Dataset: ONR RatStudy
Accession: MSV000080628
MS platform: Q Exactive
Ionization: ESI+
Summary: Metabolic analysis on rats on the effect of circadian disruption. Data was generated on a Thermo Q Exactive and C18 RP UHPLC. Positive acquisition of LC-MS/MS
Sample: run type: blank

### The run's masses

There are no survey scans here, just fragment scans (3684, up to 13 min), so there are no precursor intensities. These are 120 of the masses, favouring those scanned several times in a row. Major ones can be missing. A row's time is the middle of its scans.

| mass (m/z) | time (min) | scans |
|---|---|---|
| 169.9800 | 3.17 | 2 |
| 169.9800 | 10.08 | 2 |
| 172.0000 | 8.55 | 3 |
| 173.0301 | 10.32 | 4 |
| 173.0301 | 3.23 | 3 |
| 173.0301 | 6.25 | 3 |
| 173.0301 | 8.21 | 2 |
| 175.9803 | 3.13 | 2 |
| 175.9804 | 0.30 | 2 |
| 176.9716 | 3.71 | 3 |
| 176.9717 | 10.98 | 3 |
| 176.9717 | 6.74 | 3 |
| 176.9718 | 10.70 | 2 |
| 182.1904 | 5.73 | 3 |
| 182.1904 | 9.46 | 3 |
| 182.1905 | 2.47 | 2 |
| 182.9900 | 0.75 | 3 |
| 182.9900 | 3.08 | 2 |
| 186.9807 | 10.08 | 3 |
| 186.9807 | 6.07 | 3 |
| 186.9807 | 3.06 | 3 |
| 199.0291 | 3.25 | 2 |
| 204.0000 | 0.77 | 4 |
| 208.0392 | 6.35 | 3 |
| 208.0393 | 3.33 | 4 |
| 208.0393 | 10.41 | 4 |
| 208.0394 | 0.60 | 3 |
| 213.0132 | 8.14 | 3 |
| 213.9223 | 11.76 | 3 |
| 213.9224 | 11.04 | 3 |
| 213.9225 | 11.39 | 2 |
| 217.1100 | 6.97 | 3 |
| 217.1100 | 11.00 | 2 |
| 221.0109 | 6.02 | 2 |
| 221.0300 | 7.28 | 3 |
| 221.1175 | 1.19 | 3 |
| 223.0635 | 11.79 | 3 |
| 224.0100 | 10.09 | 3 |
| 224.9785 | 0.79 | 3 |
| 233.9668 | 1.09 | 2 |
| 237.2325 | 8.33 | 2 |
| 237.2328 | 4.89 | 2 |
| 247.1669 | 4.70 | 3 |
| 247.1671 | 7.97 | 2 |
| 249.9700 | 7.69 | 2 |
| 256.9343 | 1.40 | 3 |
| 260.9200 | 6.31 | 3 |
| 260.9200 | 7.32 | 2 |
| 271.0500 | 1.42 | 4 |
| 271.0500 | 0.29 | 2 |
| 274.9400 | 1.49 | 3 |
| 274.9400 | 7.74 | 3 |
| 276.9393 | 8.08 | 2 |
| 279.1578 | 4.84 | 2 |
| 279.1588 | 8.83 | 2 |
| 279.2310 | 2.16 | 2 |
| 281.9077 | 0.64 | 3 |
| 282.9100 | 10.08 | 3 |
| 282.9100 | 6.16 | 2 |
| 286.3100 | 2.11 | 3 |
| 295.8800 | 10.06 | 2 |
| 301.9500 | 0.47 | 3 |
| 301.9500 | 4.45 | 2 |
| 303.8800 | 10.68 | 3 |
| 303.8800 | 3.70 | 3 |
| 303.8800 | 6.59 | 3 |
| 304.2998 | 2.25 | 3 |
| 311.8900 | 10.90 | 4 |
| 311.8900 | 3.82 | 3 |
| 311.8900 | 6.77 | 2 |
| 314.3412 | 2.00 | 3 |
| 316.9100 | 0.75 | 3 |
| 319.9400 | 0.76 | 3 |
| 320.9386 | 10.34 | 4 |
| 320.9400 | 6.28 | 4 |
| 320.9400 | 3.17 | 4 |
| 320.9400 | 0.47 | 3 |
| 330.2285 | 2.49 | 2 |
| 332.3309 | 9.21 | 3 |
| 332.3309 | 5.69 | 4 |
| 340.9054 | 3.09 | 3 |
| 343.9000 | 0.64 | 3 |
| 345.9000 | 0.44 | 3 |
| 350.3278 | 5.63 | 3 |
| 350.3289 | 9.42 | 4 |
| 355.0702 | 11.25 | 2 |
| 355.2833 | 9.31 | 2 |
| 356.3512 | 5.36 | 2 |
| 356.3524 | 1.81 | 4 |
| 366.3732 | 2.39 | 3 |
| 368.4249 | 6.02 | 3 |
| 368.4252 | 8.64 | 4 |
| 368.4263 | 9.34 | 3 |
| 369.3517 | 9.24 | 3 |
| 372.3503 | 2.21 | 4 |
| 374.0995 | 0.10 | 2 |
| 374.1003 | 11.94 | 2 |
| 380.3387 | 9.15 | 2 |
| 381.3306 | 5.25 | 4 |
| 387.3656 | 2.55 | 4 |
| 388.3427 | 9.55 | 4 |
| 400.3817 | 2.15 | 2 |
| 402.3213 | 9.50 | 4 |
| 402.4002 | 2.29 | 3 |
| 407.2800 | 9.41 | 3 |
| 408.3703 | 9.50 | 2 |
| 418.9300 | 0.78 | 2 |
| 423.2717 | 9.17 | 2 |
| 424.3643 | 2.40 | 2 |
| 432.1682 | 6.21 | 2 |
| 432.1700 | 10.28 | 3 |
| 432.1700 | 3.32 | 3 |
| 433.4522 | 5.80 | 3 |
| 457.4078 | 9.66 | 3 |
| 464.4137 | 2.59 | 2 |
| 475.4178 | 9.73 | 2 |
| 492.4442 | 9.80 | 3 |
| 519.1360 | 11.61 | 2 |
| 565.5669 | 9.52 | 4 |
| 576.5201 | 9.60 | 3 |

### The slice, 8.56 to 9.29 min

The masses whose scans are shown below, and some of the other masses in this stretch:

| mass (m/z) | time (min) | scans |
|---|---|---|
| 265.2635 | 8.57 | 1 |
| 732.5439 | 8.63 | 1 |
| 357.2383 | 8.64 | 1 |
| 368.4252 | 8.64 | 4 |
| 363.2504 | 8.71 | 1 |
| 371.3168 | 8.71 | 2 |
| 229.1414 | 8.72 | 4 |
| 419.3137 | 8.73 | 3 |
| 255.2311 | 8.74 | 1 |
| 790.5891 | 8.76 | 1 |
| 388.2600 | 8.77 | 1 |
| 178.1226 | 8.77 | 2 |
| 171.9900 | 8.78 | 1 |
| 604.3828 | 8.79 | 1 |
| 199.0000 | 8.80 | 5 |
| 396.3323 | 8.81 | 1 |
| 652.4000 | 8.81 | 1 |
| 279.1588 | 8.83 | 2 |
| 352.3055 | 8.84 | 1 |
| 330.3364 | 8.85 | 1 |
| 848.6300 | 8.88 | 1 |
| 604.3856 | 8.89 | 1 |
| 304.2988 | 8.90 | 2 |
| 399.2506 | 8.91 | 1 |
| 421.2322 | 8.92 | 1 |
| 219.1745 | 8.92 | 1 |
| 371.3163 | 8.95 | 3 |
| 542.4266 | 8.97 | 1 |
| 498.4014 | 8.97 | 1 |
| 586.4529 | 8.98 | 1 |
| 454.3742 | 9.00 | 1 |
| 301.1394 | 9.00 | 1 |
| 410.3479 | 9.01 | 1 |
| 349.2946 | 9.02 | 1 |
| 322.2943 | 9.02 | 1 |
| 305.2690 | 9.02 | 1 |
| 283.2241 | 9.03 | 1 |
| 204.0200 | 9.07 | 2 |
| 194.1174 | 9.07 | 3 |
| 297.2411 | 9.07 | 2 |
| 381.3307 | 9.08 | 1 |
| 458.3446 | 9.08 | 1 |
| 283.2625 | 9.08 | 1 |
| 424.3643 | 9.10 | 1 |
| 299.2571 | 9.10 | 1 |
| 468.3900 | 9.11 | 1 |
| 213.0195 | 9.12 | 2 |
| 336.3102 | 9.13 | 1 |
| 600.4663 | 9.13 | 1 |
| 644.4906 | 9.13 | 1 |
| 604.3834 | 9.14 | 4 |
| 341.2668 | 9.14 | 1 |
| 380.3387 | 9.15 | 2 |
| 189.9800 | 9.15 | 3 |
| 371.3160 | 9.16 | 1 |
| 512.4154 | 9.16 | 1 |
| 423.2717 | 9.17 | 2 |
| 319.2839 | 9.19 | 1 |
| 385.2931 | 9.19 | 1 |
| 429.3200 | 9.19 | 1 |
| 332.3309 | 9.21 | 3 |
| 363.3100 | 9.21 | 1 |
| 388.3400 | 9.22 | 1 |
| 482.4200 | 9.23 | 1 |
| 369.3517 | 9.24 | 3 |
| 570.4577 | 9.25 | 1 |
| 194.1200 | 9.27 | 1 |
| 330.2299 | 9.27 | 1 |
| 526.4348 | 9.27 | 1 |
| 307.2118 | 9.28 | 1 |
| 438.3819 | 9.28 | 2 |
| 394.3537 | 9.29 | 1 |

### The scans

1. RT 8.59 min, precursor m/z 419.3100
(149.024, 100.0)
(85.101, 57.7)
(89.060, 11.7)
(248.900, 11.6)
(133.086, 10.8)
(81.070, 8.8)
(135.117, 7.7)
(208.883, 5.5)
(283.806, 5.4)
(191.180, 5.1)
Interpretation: C26H43O4+; most likely C26H42O4 as [M+H]+. No structure assigned.
Peak formulas, by exact mass: 191.180 = C14H23+; 149.024 = C8H5O3+; 135.117 = C10H15+; 85.101 = C6H13+; 81.070 = C6H9+

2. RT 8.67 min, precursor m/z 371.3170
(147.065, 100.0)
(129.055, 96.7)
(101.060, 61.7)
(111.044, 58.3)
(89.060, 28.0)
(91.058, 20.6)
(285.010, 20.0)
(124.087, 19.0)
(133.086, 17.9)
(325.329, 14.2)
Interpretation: Tentatively Di(2-ethylhexyl) adipate, CCCCC(CC)COC(=O)CCCCC(=O)OCC(CC)CCCC (C22H42O4, [M+H]+). This scan alone may not settle the call.
Peak formulas, by exact mass: 147.065 = C6H11O4+; 129.055 = C6H9O3+; 111.044 = C6H7O2+; 101.060 = C5H9O2+
Chance of each structure for C22H42O4 [M+H]+: Di(2-ethylhexyl) adipate, CCCCC(CC)COC(=O)CCCCC(=O)OCC(CC)CCCC (0.69); Dioctyl adipate, CCCCCCCCOC(=O)CCCCC(=O)OCCCCCCCC (0.06); none of these (0.25)

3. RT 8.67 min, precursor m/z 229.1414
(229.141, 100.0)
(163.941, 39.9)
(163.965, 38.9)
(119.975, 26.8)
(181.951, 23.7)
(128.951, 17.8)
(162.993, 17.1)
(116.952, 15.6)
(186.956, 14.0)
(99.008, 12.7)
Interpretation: Ion formula C12H21O4+; adduct and structure open. This scan alone may not settle the call. Some main peaks are unassigned, so the spectrum may be mixed.

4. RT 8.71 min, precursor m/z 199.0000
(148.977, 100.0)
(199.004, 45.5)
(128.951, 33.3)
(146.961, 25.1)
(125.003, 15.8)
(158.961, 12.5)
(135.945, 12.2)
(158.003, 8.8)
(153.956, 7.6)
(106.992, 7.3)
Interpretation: Reads as inorganic or metal-containing ion.

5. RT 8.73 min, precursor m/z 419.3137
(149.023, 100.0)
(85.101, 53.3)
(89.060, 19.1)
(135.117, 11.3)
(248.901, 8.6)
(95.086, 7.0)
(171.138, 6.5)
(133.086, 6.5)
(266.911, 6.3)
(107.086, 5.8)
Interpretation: C26H43O4+; most likely C26H42O4 as [M+H]+. No structure assigned.
Peak formulas, by exact mass: 171.138 = C10H19O2+; 149.023 = C8H5O3+; 135.117 = C10H15+; 107.086 = C8H11+; 95.086 = C7H11+; 85.101 = C6H13+

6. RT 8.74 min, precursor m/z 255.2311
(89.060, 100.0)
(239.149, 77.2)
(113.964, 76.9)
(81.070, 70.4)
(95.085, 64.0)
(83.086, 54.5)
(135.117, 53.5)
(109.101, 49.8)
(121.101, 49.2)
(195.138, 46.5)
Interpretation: Ion formula C16H31O2+; adduct and structure open.
Peak formulas, by exact mass: 135.117 = C10H15+; 121.101 = C9H13+; 109.101 = C8H13+; 95.085 = C7H11+; 83.086 = C6H11+; 81.070 = C6H9+
Chance of each structure for C16H30O2 [M+H]+: 5-(2-octylcyclopropyl)pentanoic acid, CCCCCCCCC1CC1CCCCC(=O)O (0.10); none of these (0.90)

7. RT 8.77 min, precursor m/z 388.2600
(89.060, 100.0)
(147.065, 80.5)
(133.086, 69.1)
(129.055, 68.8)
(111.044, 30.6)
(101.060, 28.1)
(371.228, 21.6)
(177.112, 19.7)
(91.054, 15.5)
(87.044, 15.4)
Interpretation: Ranked ion formulas (unconfirmed): C20H39NO4P+, score 0.10. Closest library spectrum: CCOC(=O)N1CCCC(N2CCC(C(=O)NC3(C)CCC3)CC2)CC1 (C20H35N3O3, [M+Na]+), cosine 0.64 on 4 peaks; too weak to name it.

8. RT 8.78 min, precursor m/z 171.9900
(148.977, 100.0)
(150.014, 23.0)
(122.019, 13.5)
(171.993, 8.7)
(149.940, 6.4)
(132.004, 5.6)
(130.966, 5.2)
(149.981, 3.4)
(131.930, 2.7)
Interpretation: Reads as inorganic or metal-containing ion.

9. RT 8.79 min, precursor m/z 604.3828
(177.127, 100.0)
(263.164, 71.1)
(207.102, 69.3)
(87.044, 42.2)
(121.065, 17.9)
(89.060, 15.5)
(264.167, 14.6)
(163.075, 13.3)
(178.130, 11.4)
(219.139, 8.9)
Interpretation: [M+NH4]+ of C34H50O8: Cc1cc(CCC(=O)OCCOCCOCCOC(=O)CCc2cc(C)c(O)c(C(C)(C)C)c2)cc(C(C)(C)C)c1O, or an isomer much like it.
Peak formulas, by exact mass: 263.164 = C16H23O3+; 219.139 = C14H19O2+; 207.102 = C12H15O3+; 177.127 = C12H17O+; 163.075 = C10H11O2+; 121.065 = C8H9O+; 87.044 = C4H7O2+
Chance of each structure for C34H50O8 [M+NH4]+: Cc1cc(CCC(=O)OCCOCCOCCOC(=O)CCc2cc(C)c(O)c(C(C)(C)C)c2)cc(C(C)(C)C)c1O (0.43); none of these (0.57)

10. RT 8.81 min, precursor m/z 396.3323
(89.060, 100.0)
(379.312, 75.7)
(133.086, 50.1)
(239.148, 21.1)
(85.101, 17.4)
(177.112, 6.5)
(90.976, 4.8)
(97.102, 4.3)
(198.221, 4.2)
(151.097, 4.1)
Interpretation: Tentatively 2-[2-[2-[2-(2-decoxyethoxy)ethoxy]ethoxy]ethoxy]ethanol, CCCCCCCCCCOCCOCCOCCOCCOCCO or a related isomer (C20H42O6, [M+NH4]+).
Peak formulas, by exact mass: 239.148 = C10H23O6+; 198.221 = C13H28N+; 177.112 = C8H17O4+; 151.097 = C6H15O4+; 133.086 = C6H13O3+; 97.102 = C7H13+; 89.060 = C4H9O2+; 85.101 = C6H13+

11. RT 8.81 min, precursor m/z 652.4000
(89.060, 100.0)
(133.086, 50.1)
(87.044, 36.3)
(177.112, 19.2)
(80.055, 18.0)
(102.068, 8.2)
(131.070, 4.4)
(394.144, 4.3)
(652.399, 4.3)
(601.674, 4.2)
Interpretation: Not annotated.

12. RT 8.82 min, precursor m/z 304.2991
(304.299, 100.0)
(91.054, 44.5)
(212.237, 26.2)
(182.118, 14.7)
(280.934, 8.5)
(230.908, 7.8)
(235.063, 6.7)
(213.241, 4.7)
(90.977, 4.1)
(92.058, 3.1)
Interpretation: Ion formula C21H38N+; adduct and structure open.
Peak formulas, by exact mass: 304.299 = C21H38N+ precursor; 212.237 = C14H30N+ loss of C7H8; 91.054 = C7H7+

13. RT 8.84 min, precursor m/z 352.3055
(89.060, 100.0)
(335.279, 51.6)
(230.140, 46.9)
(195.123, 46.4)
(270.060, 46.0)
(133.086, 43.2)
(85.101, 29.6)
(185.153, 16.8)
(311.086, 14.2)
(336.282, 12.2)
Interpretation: Tentatively 2-[2-[2-(2-decoxyethoxy)ethoxy]ethoxy]ethanol, CCCCCCCCCCOCCOCCOCCOCCO or a related isomer (C18H38O5, [M+NH4]+).
Peak formulas, by exact mass: 335.279 = C18H39O5+ loss of NH3; 195.123 = C8H19O5+; 185.153 = C11H21O2+; 85.101 = C6H13+
Chance of each structure for C18H38O5 [M+NH4]+: 2-[2-[2-(2-decoxyethoxy)ethoxy]ethoxy]ethanol, CCCCCCCCCCOCCOCCOCCOCCO (0.25); 2-[2-[2-[2-(8-methylnonoxy)ethoxy]ethoxy]ethoxy]ethanol, CC(C)CCCCCCCOCCOCCOCCOCCO (0.06); none of these (0.69)

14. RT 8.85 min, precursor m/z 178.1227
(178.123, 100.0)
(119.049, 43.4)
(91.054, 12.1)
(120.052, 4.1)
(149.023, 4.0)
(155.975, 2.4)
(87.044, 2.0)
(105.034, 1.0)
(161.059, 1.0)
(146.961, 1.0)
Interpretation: Ion formula C11H16NO+; adduct and structure open.
Peak formulas, by exact mass: 178.123 = C11H16NO+ precursor; 119.049 = C8H7O+ loss of C3H9N; 91.054 = C7H7+ loss of C4H9NO

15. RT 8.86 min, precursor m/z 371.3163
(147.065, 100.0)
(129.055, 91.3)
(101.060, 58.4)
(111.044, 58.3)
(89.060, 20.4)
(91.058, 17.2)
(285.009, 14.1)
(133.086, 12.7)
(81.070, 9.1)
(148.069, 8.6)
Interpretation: C22H43O4+; most likely C22H42O4 as [M+H]+. No structure assigned.
Peak formulas, by exact mass: 147.065 = C6H11O4+; 129.055 = C6H9O3+; 111.044 = C6H7O2+; 101.060 = C5H9O2+; 81.070 = C6H9+

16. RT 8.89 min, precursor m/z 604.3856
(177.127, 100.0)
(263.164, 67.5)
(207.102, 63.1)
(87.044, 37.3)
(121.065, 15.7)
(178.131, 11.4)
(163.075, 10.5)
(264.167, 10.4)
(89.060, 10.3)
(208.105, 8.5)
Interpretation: [M+NH4]+ of C34H50O8: Cc1cc(CCC(=O)OCCOCCOCCOC(=O)CCc2cc(C)c(O)c(C(C)(C)C)c2)cc(C(C)(C)C)c1O, or an isomer much like it.
Peak formulas, by exact mass: 263.164 = C16H23O3+; 207.102 = C12H15O3+; 177.127 = C12H17O+; 163.075 = C10H11O2+; 121.065 = C8H9O+; 87.044 = C4H7O2+
Chance of each structure for C34H50O8 [M+NH4]+: Cc1cc(CCC(=O)OCCOCCOCCOC(=O)CCc2cc(C)c(O)c(C(C)(C)C)c2)cc(C(C)(C)C)c1O (0.43); none of these (0.57)

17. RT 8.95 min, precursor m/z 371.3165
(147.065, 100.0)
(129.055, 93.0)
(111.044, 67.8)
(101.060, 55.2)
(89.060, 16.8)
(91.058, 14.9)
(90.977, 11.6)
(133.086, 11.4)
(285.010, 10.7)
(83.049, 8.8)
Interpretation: C22H43O4+; most likely C22H42O4 as [M+H]+. No structure assigned.
Peak formulas, by exact mass: 147.065 = C6H11O4+; 129.055 = C6H9O3+; 111.044 = C6H7O2+; 101.060 = C5H9O2+; 83.049 = C5H7O+

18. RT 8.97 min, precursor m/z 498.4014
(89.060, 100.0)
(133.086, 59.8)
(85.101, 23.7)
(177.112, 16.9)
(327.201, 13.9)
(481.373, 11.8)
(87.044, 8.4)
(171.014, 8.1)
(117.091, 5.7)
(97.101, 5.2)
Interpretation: Tentatively CCCCCCCCCCCOCCOCCOCCOCCOCCOCCOCCO or a related isomer (C25H52O8, [M+NH4]+).
Peak formulas, by exact mass: 481.373 = C25H53O8+ loss of NH3; 327.201 = C14H31O8+; 177.112 = C8H17O4+; 133.086 = C6H13O3+; 117.091 = C6H13O2+; 97.101 = C7H13+; 89.060 = C4H9O2+; 87.044 = C4H7O2+; 85.101 = C6H13+
Chance of each structure for C25H52O8 [M+NH4]+: CCCCCCCCCCCOCCOCCOCCOCCOCCOCCOCCO (0.34); none of these (0.66)

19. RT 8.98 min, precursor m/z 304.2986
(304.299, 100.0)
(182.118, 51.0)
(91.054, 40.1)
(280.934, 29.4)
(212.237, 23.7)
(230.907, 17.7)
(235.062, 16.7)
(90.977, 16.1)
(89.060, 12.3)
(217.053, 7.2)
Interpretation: Best ion formula, uncertain: C21H38N+.

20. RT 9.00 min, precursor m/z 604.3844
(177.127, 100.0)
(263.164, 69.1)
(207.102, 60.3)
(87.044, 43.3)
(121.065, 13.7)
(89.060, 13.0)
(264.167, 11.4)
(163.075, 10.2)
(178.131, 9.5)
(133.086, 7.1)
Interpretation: [M+NH4]+ of C34H50O8: Cc1cc(CCC(=O)OCCOCCOCCOC(=O)CCc2cc(C)c(O)c(C(C)(C)C)c2)cc(C(C)(C)C)c1O, or an isomer much like it.
Peak formulas, by exact mass: 263.164 = C16H23O3+; 207.102 = C12H15O3+; 177.127 = C12H17O+; 163.075 = C10H11O2+; 121.065 = C8H9O+; 87.044 = C4H7O2+
Chance of each structure for C34H50O8 [M+NH4]+: Cc1cc(CCC(=O)OCCOCCOCCOC(=O)CCc2cc(C)c(O)c(C(C)(C)C)c2)cc(C(C)(C)C)c1O (0.43); none of these (0.57)

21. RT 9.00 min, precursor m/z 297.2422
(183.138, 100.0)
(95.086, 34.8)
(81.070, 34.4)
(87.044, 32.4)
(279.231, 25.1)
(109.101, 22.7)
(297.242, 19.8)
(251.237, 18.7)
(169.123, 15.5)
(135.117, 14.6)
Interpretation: Ion formula C18H33O3+; adduct and structure open.
Peak formulas, by exact mass: 297.242 = C18H33O3+ precursor; 279.231 = C18H31O2+ loss of H2O; 251.237 = C17H31O+ loss of CH2O2; 183.138 = C11H19O2+; 169.123 = C10H17O2+; 135.117 = C10H15+; 109.101 = C8H13+; 95.086 = C7H11+; 87.044 = C4H7O2+; 81.070 = C6H9+

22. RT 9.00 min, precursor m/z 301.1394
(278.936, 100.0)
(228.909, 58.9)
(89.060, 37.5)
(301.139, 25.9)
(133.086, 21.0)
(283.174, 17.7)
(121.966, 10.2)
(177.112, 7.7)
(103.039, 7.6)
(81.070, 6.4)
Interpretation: Best ion formula, uncertain: C16H22NaO4+. This scan alone may not settle the call. Some main peaks are unassigned, so the spectrum may be mixed.

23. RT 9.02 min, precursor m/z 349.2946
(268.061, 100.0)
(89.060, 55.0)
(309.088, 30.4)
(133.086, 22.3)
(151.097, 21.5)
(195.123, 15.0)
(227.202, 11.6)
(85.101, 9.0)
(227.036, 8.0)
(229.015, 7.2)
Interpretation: Best ion formula, uncertain: C19H41O5+. Another ion of the same compound would help confirm this. Some main peaks are unassigned, so the spectrum may be mixed.

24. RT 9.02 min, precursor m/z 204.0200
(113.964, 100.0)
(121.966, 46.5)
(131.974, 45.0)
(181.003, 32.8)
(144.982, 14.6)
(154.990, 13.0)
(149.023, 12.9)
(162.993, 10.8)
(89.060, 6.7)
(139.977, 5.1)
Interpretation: Reads as inorganic or metal-containing ion.

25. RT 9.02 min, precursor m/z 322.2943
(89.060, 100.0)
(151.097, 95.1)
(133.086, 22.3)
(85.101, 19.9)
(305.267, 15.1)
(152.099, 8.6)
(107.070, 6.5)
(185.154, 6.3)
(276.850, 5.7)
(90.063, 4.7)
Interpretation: Tentatively 2-[2-(2-undecoxyethoxy)ethoxy]ethanol, CCCCCCCCCCCOCCOCCOCCO or a related isomer (C17H36O4, [M+NH4]+).
Peak formulas, by exact mass: 305.267 = C17H37O4+ loss of NH3; 151.097 = C6H15O4+; 107.070 = C4H11O3+; 85.101 = C6H13+
Chance of each structure for C17H36O4 [M+NH4]+: 2-[2-(2-undecoxyethoxy)ethoxy]ethanol, CCCCCCCCCCCOCCOCCOCCO (0.39); 2-[2-[2-(9-methyldecoxy)ethoxy]ethoxy]ethanol, CC(C)CCCCCCCCOCCOCCOCCO (0.07); none of these (0.54)

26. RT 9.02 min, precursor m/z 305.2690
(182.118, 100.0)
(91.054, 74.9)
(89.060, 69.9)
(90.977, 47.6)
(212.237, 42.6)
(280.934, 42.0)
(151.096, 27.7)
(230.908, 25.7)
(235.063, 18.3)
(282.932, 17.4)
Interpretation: Appears at about the same time as scan 25, and together they fit one molecule, C17H36O4, as [M+NH4]+ there and [M+H]+ here. The ion is then C17H37O4+.

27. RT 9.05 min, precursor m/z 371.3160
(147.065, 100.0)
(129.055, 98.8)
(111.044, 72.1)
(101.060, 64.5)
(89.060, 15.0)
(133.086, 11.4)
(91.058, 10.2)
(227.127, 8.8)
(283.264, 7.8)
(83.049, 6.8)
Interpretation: C22H43O4+; most likely C22H42O4 as [M+H]+. No structure assigned.
Peak formulas, by exact mass: 283.264 = C18H35O2+ loss of C4H8O2; 147.065 = C6H11O4+; 129.055 = C6H9O3+; 111.044 = C6H7O2+; 101.060 = C5H9O2+; 83.049 = C5H7O+

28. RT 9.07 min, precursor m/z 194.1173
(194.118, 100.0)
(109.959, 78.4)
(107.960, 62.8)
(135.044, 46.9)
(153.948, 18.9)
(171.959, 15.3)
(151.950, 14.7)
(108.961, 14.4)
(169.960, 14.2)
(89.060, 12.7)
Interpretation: Ion formula C11H16NO2+; adduct and structure open. Some main peaks are unassigned, so the spectrum may be mixed.

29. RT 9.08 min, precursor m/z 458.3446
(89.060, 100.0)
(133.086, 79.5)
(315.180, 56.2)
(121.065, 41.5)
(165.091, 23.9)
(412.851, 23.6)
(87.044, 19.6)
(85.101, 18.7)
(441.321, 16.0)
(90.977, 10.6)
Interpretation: C25H48NO6+; most likely C25H44O6 as [M+NH4]+. No structure assigned. Class: Benzene and substituted derivatives.
Peak formulas, by exact mass: 441.321 = C25H45O6+ loss of NH3; 315.180 = C16H27O6+; 165.091 = C10H13O2+; 121.065 = C8H9O+; 87.044 = C4H7O2+; 85.101 = C6H13+
Chance of each structure for C25H44O6 [M+NH4]+: CCCCCCC(C)(C)c1ccc(OCCOCCOCCOCCOCCO)cc1 (0.28); CCCCCCCCCc1ccc(OCCOCCOCCOCCOCCO)cc1 (0.14); none of these (0.58)

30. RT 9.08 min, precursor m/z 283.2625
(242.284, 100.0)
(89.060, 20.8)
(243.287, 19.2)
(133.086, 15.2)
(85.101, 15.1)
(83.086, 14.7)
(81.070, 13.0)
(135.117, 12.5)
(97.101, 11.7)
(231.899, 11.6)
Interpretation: C18H35O2+; most likely C18H34O2 as [M+H]+. No structure assigned. Some main peaks are unassigned, so the spectrum may be mixed.

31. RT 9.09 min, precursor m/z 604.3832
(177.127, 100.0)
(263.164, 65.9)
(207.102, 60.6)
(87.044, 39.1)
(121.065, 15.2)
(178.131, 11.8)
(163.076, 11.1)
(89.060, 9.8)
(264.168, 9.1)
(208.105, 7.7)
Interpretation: [M+NH4]+ of C34H50O8: Cc1cc(CCC(=O)OCCOCCOCCOC(=O)CCc2cc(C)c(O)c(C(C)(C)C)c2)cc(C(C)(C)C)c1O, or an isomer much like it. Class: Benzene and substituted derivatives.
Peak formulas, by exact mass: 263.164 = C16H23O3+; 207.102 = C12H15O3+; 177.127 = C12H17O+; 163.076 = C10H11O2+; 121.065 = C8H9O+; 87.044 = C4H7O2+
Chance of each structure for C34H50O8 [M+NH4]+: Cc1cc(CCC(=O)OCCOCCOCCOC(=O)CCc2cc(C)c(O)c(C(C)(C)C)c2)cc(C(C)(C)C)c1O (0.43); none of these (0.57)

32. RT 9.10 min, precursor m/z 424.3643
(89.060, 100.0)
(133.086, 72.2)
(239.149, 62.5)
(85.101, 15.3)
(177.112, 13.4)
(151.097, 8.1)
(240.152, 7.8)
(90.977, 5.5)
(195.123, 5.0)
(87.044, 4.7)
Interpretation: [M+NH4]+ of C22H46O6: Laureth-5, CCCCCCCCCCCCOCCOCCOCCOCCOCCO, or an isomer much like it.
Peak formulas, by exact mass: 239.149 = C10H23O6+; 195.123 = C8H19O5+; 151.097 = C6H15O4+; 87.044 = C4H7O2+; 85.101 = C6H13+
Chance of each structure for C22H46O6 [M+NH4]+: Laureth-5, CCCCCCCCCCCCOCCOCCOCCOCCOCCO (0.40); none of these (0.60)

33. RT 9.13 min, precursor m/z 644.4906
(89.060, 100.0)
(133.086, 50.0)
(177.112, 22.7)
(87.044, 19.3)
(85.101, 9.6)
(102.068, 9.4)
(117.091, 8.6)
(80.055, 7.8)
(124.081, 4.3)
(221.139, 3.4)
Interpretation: C32H70NO11+; most likely C32H66O11 as [M+NH4]+. No structure assigned.
Peak formulas, by exact mass: 177.112 = C8H17O4+; 133.086 = C6H13O3+; 117.091 = C6H13O2+; 89.060 = C4H9O2+; 87.044 = C4H7O2+; 85.101 = C6H13+
Chance of each structure for C32H66O11 [M+NH4]+: CCCCCCCCCCCCOCCOCCOCCOCCOCCOCCOCCOCCOCCOCCO (0.37); CC(C)CC(C)CC(CC(C)C)OCCOCCOCCOCCOCCOCCOCCOCCOCCOCCO (0.06); CCCCCCCCCCC(C)OCCOCCOCCOCCOCCOCCOCCOCCOCCOCCO (in silico) (0.04); none of these (0.53)

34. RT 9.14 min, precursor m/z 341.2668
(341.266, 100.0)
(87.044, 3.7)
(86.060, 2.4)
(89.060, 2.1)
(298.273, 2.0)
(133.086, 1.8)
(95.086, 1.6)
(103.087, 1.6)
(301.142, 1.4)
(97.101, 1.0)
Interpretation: Ion formula C18H38NaO4+; adduct and structure open. Another ion of the same compound would help confirm this.

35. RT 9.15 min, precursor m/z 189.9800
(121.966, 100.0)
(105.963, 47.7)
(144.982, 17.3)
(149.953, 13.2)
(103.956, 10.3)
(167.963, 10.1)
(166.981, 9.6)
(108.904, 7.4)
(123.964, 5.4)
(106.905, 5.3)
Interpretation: Reads as inorganic or metal-containing ion.

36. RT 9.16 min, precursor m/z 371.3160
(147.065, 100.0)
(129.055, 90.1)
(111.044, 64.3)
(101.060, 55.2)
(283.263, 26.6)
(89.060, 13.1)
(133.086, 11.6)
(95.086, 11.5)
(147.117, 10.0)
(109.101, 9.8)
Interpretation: C22H43O4+; most likely C22H42O4 as [M+H]+. No structure assigned.
Peak formulas, by exact mass: 283.263 = C18H35O2+ loss of C4H8O2; 147.117 = C11H15+; 147.065 = C6H11O4+; 129.055 = C6H9O3+; 111.044 = C6H7O2+; 109.101 = C8H13+; 101.060 = C5H9O2+; 95.086 = C7H11+

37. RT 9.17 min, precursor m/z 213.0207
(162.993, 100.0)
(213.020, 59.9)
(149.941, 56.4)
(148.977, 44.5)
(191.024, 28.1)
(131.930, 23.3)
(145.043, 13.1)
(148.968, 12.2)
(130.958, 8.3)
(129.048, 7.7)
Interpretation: Reads as metal adduct ion.

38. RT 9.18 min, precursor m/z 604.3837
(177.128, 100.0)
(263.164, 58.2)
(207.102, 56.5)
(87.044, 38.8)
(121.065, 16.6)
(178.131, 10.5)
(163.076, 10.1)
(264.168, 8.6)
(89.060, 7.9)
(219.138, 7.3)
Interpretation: [M+NH4]+ of C34H50O8: Cc1cc(CCC(=O)OCCOCCOCCOC(=O)CCc2cc(C)c(O)c(C(C)(C)C)c2)cc(C(C)(C)C)c1O, or an isomer much like it.
Peak formulas, by exact mass: 263.164 = C16H23O3+; 219.138 = C14H19O2+; 207.102 = C12H15O3+; 177.128 = C12H17O+; 163.076 = C10H11O2+; 121.065 = C8H9O+; 87.044 = C4H7O2+
Chance of each structure for C34H50O8 [M+NH4]+: Cc1cc(CCC(=O)OCCOCCOCCOC(=O)CCc2cc(C)c(O)c(C(C)(C)C)c2)cc(C(C)(C)C)c1O (0.43); none of these (0.57)

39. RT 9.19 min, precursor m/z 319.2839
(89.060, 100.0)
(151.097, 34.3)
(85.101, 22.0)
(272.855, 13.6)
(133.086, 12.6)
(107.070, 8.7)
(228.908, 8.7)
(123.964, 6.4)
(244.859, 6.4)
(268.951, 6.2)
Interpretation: [M+H]+ of C18H38O4; probably Triethylene Glycol Monododecyl Ether, CCCCCCCCCCCCOCCOCCOCCO or a near isomer.
Peak formulas, by exact mass: 151.097 = C6H15O4+; 107.070 = C4H11O3+; 85.101 = C6H13+
Chance of each structure for C18H38O4 [M+H]+: Triethylene Glycol Monododecyl Ether, CCCCCCCCCCCCOCCOCCOCCO (0.38); none of these (0.62)

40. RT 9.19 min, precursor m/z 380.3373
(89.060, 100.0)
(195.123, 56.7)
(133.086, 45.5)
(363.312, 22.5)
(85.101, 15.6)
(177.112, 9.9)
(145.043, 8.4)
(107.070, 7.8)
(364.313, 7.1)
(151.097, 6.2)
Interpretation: [M+NH4]+ of C20H42O5; probably 3,6,9,12-Tetraoxatetracosan-1-ol, CCCCCCCCCCCCOCCOCCOCCOCCO or a near isomer.
Peak formulas, by exact mass: 363.312 = C20H43O5+ loss of NH3; 195.123 = C8H19O5+; 151.097 = C6H15O4+; 107.070 = C4H11O3+; 85.101 = C6H13+
Chance of each structure for C20H42O5 [M+NH4]+: 3,6,9,12-Tetraoxatetracosan-1-ol, CCCCCCCCCCCCOCCOCCOCCOCCO (0.34); 2-[2-[2-(2-dodecan-2-yloxyethoxy)ethoxy]ethoxy]ethanol, CCCCCCCCCCC(C)OCCOCCOCCOCCO (0.09); 2-[2-[2-(2-dodecan-3-yloxyethoxy)ethoxy]ethoxy]ethanol, CCCCCCCCCC(CC)OCCOCCOCCOCCO (0.06); none of these (0.51)

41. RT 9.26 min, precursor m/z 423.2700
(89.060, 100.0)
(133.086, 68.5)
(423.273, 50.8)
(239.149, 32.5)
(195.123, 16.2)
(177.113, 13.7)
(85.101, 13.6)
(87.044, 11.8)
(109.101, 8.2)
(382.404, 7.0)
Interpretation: Ranked ion formulas (unconfirmed): C24H39O6+, score 0.45.

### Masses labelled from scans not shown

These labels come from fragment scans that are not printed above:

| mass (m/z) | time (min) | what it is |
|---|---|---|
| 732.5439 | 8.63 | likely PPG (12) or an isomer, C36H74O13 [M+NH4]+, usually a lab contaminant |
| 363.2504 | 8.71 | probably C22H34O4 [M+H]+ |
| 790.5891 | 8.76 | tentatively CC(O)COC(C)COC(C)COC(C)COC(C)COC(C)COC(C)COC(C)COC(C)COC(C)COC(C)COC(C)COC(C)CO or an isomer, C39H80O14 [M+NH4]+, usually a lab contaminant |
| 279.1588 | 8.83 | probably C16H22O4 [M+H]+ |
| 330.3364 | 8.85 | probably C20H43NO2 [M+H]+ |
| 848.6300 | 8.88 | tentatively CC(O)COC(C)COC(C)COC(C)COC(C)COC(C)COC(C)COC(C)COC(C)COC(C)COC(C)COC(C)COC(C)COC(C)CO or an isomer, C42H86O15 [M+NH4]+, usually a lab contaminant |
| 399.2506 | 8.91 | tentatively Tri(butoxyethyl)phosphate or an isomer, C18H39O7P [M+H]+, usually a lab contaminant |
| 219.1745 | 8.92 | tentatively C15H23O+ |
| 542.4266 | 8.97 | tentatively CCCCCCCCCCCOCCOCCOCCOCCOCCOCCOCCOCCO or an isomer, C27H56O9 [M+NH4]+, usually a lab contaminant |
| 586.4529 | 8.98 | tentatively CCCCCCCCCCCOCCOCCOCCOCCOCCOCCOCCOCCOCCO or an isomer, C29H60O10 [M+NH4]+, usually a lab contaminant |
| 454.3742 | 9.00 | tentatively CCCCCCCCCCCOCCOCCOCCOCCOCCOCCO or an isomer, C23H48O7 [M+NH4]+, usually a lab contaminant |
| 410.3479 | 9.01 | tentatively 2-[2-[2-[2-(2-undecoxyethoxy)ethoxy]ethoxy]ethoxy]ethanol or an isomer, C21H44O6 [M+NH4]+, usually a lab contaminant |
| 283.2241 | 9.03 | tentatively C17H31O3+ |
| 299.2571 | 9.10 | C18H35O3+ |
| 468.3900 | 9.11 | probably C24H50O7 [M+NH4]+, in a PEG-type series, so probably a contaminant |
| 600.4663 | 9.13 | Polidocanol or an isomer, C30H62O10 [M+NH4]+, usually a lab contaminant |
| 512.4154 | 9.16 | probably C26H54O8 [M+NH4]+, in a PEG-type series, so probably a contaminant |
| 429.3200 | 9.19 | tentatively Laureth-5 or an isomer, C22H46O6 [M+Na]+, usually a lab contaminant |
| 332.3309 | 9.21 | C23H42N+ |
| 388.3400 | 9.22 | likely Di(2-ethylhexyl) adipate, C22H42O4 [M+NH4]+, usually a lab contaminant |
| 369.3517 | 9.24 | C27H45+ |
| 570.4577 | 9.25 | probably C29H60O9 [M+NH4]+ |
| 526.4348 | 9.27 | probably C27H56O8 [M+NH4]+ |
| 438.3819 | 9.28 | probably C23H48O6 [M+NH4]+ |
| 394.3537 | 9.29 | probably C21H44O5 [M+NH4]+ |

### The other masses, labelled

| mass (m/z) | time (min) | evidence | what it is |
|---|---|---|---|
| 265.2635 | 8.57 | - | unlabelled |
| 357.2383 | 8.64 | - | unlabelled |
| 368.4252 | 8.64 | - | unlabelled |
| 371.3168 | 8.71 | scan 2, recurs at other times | tentatively Di(2-ethylhexyl) adipate, C22H42O4 [M+H]+, usually a lab contaminant (perhaps background, or a peak's tail) |
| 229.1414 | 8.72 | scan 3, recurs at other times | probably C12H21O4+ (the spectrum may be mixed) (perhaps background, or a peak's tail) |
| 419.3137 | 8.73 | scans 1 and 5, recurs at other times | probably C26H42O4 [M+H]+ (perhaps background, or a peak's tail) |
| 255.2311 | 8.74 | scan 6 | C16H31O2+ |
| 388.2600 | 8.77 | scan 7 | unlabelled |
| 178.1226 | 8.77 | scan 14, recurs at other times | C11H16NO+ (perhaps background, or a peak's tail) |
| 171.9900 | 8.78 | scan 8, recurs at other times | probably an inorganic or metal-containing ion (perhaps background, or a peak's tail) |
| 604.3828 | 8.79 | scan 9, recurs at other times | Cc1cc(CCC(=O)OCCOCCOCCOC(=O)CCc2cc(C)c(O)c(C(C)(C)C)c2)cc(C(C)(C)C)c1O or an isomer, C34H50O8 [M+NH4]+, usually a lab contaminant (perhaps background, or a peak's tail) |
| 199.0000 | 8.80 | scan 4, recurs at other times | probably an inorganic or metal-containing ion (perhaps background, or a peak's tail) |
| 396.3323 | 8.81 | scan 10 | tentatively 2-[2-[2-[2-(2-decoxyethoxy)ethoxy]ethoxy]ethoxy]ethanol or an isomer, C20H42O6 [M+NH4]+, usually a lab contaminant |
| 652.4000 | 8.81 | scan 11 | unlabelled |
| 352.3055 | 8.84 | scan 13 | tentatively 2-[2-[2-(2-decoxyethoxy)ethoxy]ethoxy]ethanol or an isomer, C18H38O5 [M+NH4]+, usually a lab contaminant |
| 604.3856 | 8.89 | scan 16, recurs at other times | Cc1cc(CCC(=O)OCCOCCOCCOC(=O)CCc2cc(C)c(O)c(C(C)(C)C)c2)cc(C(C)(C)C)c1O or an isomer, C34H50O8 [M+NH4]+, usually a lab contaminant (perhaps background, or a peak's tail) |
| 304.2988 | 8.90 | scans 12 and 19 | C21H38N+ |
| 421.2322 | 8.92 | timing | probably [M+Na]+ of the molecule that gives 399.2506 (tentatively Tri(butoxyethyl)phosphate or an isomer), usually a lab contaminant |
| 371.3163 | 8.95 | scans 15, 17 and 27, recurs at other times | probably C22H42O4 [M+H]+ (perhaps background, or a peak's tail) |
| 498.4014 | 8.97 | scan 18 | tentatively CCCCCCCCCCCOCCOCCOCCOCCOCCOCCOCCO or an isomer, C25H52O8 [M+NH4]+, usually a lab contaminant |
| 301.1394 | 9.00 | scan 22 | tentatively C16H22NaO4+ (the spectrum may be mixed) |
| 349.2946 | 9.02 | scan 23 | tentatively C19H41O5+ (the spectrum may be mixed) |
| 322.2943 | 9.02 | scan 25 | tentatively 2-[2-(2-undecoxyethoxy)ethoxy]ethanol or an isomer, C17H36O4 [M+NH4]+, usually a lab contaminant |
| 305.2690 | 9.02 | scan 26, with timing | probably [M+H]+ of the molecule that gives 322.2943 (tentatively 2-[2-(2-undecoxyethoxy)ethoxy]ethanol or an isomer), usually a lab contaminant |
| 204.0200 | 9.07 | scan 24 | probably an inorganic or metal-containing ion |
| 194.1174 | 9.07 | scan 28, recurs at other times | probably C11H16NO2+ (the spectrum may be mixed) (perhaps background, or a peak's tail) |
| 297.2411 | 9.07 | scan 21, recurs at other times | C18H33O3+ (perhaps background, or a peak's tail) |
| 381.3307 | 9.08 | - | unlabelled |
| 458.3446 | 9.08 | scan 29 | probably C25H44O6 [M+NH4]+ |
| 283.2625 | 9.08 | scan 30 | probably C18H34O2 [M+H]+ (the spectrum may be mixed) |
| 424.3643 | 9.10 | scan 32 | Laureth-5 or an isomer, C22H46O6 [M+NH4]+, usually a lab contaminant |
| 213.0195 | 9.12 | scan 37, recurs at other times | probably a metal adduct ion (perhaps background, or a peak's tail) |
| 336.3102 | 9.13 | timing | probably [M+NH4]+ of the molecule that gives 319.2839 (likely Triethylene Glycol Monododecyl Ether or an isomer), usually a lab contaminant |
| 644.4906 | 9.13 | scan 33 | probably C32H66O11 [M+NH4]+ |
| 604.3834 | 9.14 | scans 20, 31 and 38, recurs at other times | Cc1cc(CCC(=O)OCCOCCOCCOC(=O)CCc2cc(C)c(O)c(C(C)(C)C)c2)cc(C(C)(C)C)c1O or an isomer, C34H50O8 [M+NH4]+, usually a lab contaminant (perhaps background, or a peak's tail) |
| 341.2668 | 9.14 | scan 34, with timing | probably [M+Na]+ of the molecule that gives 319.2839 (likely Triethylene Glycol Monododecyl Ether or an isomer), usually a lab contaminant |
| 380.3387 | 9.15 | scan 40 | likely 3,6,9,12-Tetraoxatetracosan-1-ol or an isomer, C20H42O5 [M+NH4]+, usually a lab contaminant |
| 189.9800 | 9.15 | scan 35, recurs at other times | probably an inorganic or metal-containing ion (perhaps background, or a peak's tail) |
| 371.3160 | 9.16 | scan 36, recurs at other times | probably C22H42O4 [M+H]+ (perhaps background, or a peak's tail) |
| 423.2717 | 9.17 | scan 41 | unlabelled |
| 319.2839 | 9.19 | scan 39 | likely Triethylene Glycol Monododecyl Ether or an isomer, C18H38O4 [M+H]+, usually a lab contaminant |
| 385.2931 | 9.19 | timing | probably [M+Na]+ of the molecule that gives 380.3387 (likely 3,6,9,12-Tetraoxatetracosan-1-ol or an isomer), usually a lab contaminant |
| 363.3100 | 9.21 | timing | probably [M+H]+ of the molecule that gives 380.3387 (likely 3,6,9,12-Tetraoxatetracosan-1-ol or an isomer), usually a lab contaminant |
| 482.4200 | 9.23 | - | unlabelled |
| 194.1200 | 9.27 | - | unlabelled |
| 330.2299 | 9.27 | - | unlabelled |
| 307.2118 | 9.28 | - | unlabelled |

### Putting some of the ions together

- At 8.91 min, 2 masses probably come from one molecule, tentatively Tri(butoxyethyl)phosphate or an isomer (C18H39O7P), usually a lab contaminant: 399.2506 [M+H]+ and 421.2322 [M+Na]+.
- At 9.02 min, 2 masses probably come from one molecule, tentatively 2-[2-(2-undecoxyethoxy)ethoxy]ethanol or an isomer (C17H36O4), usually a lab contaminant: 322.2943 [M+NH4]+ and 305.2690 [M+H]+.
- At 9.15 min, 3 masses probably come from one molecule, likely 3,6,9,12-Tetraoxatetracosan-1-ol or an isomer (C20H42O5), usually a lab contaminant: 380.3387 [M+NH4]+, 363.3100 [M+H]+ and 385.2931 [M+Na]+.
- At 9.19 min, 3 masses probably come from one molecule, likely Triethylene Glycol Monododecyl Ether or an isomer (C18H38O4), usually a lab contaminant: 319.2839 [M+H]+, 341.2668 [M+Na]+ and 336.3102 [M+NH4]+.